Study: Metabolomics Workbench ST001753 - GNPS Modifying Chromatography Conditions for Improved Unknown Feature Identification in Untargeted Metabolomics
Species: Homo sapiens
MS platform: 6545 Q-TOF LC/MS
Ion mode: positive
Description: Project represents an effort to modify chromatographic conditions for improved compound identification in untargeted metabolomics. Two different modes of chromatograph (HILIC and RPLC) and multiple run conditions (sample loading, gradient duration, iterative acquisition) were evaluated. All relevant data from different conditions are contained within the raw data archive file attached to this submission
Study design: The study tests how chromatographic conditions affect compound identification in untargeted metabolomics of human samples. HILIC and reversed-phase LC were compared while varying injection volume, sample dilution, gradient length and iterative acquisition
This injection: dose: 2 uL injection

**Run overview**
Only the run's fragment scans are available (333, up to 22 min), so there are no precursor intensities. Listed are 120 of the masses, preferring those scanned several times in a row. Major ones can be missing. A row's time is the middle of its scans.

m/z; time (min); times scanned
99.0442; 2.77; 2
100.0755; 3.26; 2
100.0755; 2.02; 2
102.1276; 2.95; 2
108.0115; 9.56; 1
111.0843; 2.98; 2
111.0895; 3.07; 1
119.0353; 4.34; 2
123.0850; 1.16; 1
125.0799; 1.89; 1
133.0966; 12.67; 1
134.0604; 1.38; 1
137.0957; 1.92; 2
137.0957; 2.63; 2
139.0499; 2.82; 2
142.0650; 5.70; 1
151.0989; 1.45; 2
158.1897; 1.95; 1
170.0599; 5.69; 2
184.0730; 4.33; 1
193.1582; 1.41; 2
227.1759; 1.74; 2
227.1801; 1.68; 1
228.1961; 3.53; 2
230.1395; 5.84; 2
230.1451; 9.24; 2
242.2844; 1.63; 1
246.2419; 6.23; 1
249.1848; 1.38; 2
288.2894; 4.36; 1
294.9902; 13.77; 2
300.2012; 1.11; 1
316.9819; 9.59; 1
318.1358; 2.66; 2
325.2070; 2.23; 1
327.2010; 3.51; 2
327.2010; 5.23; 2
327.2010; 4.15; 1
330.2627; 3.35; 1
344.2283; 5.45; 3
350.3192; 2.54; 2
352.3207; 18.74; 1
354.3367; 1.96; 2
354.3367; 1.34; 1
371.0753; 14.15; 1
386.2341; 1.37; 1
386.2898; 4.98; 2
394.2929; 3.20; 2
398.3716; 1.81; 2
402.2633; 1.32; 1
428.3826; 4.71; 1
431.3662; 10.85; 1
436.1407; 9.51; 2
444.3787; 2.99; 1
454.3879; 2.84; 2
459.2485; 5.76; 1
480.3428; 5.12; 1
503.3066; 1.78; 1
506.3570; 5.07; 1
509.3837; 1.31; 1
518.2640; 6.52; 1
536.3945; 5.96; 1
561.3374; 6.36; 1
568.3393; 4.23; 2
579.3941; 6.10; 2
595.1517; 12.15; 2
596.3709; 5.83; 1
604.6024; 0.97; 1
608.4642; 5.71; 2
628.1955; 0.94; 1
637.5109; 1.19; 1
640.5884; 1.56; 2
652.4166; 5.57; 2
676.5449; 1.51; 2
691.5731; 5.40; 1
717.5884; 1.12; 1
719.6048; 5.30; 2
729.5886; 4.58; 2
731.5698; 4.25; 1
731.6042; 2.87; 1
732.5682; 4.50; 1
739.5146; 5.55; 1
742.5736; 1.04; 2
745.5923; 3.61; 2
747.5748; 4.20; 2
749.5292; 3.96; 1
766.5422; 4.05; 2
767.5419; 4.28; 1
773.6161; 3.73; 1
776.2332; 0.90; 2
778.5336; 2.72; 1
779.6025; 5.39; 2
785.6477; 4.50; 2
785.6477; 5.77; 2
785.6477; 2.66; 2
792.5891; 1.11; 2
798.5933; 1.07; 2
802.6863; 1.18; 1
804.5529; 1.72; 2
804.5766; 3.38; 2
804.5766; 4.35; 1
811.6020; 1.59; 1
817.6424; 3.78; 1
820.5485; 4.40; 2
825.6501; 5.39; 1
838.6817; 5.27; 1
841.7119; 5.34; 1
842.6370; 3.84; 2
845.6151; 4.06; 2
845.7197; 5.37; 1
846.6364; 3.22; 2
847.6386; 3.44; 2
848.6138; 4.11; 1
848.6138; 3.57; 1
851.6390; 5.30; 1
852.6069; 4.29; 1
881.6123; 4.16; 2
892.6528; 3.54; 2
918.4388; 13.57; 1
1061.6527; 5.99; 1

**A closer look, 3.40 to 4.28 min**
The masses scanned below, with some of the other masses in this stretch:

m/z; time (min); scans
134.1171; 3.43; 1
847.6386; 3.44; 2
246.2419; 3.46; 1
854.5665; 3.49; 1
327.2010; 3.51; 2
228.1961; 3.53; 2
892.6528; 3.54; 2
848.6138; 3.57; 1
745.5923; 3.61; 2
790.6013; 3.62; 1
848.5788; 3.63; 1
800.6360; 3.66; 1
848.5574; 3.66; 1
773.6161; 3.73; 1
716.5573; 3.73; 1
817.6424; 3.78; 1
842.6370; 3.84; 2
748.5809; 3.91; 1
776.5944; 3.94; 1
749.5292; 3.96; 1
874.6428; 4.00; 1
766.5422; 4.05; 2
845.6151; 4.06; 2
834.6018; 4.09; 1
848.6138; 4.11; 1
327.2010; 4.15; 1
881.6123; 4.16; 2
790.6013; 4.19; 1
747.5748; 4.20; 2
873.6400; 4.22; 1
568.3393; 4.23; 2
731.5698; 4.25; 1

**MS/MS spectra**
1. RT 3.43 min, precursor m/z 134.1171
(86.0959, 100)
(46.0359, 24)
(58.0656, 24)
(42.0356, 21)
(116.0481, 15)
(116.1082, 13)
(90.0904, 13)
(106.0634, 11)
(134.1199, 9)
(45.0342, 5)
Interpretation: Best ion formula, uncertain: C6H16NO2+. This spectrum alone may not be enough to confirm it.

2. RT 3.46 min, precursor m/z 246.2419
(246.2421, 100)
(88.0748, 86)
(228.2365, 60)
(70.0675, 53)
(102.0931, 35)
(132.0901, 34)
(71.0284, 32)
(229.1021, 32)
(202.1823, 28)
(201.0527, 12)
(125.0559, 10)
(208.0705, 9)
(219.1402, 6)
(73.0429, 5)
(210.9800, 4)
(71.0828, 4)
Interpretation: The ion is C14H32NO2+. Much of the strong signal is not assigned to this ion.

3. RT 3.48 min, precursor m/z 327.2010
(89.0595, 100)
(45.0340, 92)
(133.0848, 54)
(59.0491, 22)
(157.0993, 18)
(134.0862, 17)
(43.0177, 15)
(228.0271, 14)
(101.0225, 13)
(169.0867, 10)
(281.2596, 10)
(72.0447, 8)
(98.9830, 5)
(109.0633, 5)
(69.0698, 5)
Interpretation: Likely heptaethylene glycol, OCCOCCOCCOCCOCCOCCOCCO or a close isomer (C14H30O8, [M+H]+). Class: Organooxygen compounds.
Structure candidates for C14H30O8 [M+H]+, most likely first: heptaethylene glycol, OCCOCCOCCOCCOCCOCCOCCO: 0.44; none of these: 0.56

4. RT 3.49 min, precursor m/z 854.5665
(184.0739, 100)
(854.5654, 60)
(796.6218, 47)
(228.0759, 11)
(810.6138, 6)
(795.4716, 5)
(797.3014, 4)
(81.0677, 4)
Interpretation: phosphatidylcholine; PC 42:10; C50H80NO8P; [M+H]+.

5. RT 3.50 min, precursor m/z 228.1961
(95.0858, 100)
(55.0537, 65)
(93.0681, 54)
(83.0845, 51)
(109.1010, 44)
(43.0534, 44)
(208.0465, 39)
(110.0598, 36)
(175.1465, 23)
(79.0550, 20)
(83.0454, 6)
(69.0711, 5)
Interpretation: Tentatively 13-aminotridec-8-enoic acid, NCCCCC=CCCCCCCC(=O)O or a related isomer (C13H25NO2, [M+H]+).

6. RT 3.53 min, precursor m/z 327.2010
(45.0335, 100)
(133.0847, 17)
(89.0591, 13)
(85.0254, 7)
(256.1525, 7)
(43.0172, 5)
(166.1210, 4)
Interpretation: Fragments: 133.0847 C6H13O3+, 89.0591 C4H9O2+, 45.0335 C2H5O+, 43.0172 C2H3O+. Likely heptaethylene glycol, OCCOCCOCCOCCOCCOCCOCCO or a close isomer (C14H30O8, [M+H]+). Class: Organooxygen compounds.
Structure candidates for C14H30O8 [M+H]+, most likely first: heptaethylene glycol, OCCOCCOCCOCCOCCOCCOCCO: 0.44; none of these: 0.56

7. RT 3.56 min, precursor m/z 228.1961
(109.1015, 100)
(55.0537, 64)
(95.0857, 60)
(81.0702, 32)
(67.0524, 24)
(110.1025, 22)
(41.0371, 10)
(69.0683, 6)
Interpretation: The ion is C13H26NO2+.

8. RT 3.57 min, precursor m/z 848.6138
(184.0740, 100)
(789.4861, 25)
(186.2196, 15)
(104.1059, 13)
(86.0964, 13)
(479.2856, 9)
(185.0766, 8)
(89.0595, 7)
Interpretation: Fragments: 184.0740 C5H15NO4P+, 104.1059 C5H14NO+, 86.0964 C5H12N+. Best ion formula, uncertain: C49H87NO8P+.

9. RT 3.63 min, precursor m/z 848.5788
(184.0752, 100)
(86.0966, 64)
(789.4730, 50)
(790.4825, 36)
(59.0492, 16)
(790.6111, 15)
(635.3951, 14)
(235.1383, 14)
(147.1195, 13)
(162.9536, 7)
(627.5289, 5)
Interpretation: Assigned product ions: 184.0752 C12H10NO+, 86.0966 C5H12N+, 59.0492 C3H7O+. Likely the lipid PC 40:7;O (C48H82NO9P, [M+H]+).

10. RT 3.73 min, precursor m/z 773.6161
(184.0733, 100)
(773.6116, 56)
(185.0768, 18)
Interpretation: Likely the lipid SM 38:2;O3 (C43H85N2O7P, [M+H]+).

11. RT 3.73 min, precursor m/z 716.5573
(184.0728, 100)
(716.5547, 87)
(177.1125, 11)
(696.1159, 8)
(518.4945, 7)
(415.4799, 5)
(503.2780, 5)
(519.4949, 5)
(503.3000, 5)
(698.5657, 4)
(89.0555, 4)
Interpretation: Level 3: PC O-32:2 | C40H78NO7P | [M+H]+.

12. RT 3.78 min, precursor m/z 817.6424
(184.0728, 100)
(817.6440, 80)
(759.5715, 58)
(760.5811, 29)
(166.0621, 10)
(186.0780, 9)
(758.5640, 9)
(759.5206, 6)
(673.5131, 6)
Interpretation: Peaks explained: 760.5811 C42H83NO8P+, 758.5640 C42H81NO8P+, 673.5131 C38H74O7P+, 184.0728 C5H15NO4P+, 166.0621 C5H13NO3P+. Best ion formula, uncertain: C45H90N2O8P+.

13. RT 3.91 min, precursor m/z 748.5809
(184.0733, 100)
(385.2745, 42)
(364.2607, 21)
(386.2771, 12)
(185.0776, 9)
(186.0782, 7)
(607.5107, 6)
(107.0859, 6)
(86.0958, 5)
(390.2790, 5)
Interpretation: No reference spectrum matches. Formula: undetermined. Fragments with one fitting formula: 107.0859 C8H11+, 86.0958 C5H12N+.

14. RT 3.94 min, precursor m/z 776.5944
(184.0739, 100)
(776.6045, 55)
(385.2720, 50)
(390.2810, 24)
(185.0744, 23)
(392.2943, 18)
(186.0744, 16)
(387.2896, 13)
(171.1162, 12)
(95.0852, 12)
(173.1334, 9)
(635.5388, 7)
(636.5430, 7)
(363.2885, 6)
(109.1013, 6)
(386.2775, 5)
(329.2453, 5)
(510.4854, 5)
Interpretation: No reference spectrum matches. Formula: undetermined. Fragments with one fitting formula: 173.1334 C13H17+, 171.1162 C13H15+, 109.1013 C8H13+, 95.0852 C7H11+.

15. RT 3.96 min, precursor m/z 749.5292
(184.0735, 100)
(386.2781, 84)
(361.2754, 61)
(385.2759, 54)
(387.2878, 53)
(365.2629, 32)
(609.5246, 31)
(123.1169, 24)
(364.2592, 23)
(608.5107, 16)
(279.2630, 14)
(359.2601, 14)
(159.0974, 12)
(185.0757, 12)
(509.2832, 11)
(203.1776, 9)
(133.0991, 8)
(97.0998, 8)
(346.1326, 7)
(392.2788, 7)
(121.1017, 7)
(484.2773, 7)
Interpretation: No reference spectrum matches. Formula: undetermined. Neutral losses: C2H8NO4P to 608.5107. Fragments with one fitting formula: 123.1169 C9H15+, 121.1017 C9H13+.

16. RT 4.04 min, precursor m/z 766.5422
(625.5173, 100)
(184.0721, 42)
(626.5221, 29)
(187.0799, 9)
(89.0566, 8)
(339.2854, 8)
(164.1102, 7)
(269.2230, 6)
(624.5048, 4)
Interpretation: The ion is C43H77NO8P+. Class: Glycerophospholipids.

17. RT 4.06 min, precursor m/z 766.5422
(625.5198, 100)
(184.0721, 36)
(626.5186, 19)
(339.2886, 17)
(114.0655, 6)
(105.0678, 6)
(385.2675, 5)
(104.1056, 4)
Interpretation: Peaks explained: 339.2886 C21H39O3+, 184.0721 C5H15NO4P+. The ion is C43H77NO8P+. Class: Glycerophospholipids.

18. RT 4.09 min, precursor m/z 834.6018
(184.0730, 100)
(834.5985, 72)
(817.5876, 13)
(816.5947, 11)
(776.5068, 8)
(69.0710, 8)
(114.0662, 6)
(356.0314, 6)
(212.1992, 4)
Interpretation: Assigned product ions: 816.5947 C48H83NO7P+, 184.0730 C5H15NO4P+, 69.0710 C5H9+. Level 3: PC 40:6 | C48H84NO8P | [M+H]+.

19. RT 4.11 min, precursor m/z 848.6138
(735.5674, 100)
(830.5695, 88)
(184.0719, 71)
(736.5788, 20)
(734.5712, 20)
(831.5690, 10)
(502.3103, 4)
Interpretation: Best ion formula, uncertain: C49H87NO8P+.

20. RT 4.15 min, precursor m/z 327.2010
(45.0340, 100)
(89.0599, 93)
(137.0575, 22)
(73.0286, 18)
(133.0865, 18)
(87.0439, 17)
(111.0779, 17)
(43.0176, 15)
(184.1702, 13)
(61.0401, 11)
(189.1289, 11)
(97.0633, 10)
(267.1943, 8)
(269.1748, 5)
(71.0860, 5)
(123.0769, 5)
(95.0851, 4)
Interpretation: Likely heptaethylene glycol, OCCOCCOCCOCCOCCOCCOCCO or a close isomer (C14H30O8, [M+H]+). Class: Organooxygen compounds.
Structure candidates for C14H30O8 [M+H]+, most likely first: heptaethylene glycol, OCCOCCOCCOCCOCCOCCOCCO: 0.43; none of these: 0.57

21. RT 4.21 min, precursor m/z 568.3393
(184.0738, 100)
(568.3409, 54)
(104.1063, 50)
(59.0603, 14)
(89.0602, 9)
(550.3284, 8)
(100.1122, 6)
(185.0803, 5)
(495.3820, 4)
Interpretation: [M+H]+ of LPC 22:6, C30H50NO7P (rule-based lipid annotation).

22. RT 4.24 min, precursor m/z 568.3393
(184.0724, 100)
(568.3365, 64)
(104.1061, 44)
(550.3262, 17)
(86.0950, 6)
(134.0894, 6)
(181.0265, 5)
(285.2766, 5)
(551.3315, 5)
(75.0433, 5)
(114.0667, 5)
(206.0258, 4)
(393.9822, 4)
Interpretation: Level 3: LPC 22:6 | C30H50NO7P | [M+H]+.

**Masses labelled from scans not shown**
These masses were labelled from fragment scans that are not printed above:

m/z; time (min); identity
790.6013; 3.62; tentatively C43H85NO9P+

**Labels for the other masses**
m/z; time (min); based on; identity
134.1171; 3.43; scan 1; tentatively C6H16NO2+
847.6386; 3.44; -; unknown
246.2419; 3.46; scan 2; probably C14H32NO2+ (the spectrum may be mixed)
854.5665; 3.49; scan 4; PC 42:10, C50H80NO8P [M+H]+
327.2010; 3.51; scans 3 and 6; likely heptaethylene glycol or an isomer, C14H30O8 [M+H]+, usually a lab contaminant
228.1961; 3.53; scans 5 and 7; tentatively 13-aminotridec-8-enoic acid or an isomer, C13H25NO2 [M+H]+
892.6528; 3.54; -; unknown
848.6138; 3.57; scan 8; tentatively C49H87NO8P+
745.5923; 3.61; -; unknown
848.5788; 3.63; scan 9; likely PC 40:7;O, C48H82NO9P [M+H]+
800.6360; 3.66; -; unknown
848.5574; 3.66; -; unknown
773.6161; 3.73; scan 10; likely SM 38:2;O3, C43H85N2O7P [M+H]+
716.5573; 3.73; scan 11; PC O-32:2, C40H78NO7P [M+H]+
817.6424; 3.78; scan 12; tentatively C45H90N2O8P+
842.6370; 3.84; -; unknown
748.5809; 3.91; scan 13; unknown
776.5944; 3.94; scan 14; unknown
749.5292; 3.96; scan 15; unknown
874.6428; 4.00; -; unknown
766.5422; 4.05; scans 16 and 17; C43H77NO8P+
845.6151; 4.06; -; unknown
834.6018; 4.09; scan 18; PC 40:6, C48H84NO8P [M+H]+
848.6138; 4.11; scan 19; tentatively C49H87NO8P+
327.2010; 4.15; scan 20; likely heptaethylene glycol or an isomer, C14H30O8 [M+H]+, usually a lab contaminant
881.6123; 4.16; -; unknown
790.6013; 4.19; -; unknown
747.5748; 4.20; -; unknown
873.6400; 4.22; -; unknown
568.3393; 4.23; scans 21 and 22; LPC 22:6, C30H50NO7P [M+H]+
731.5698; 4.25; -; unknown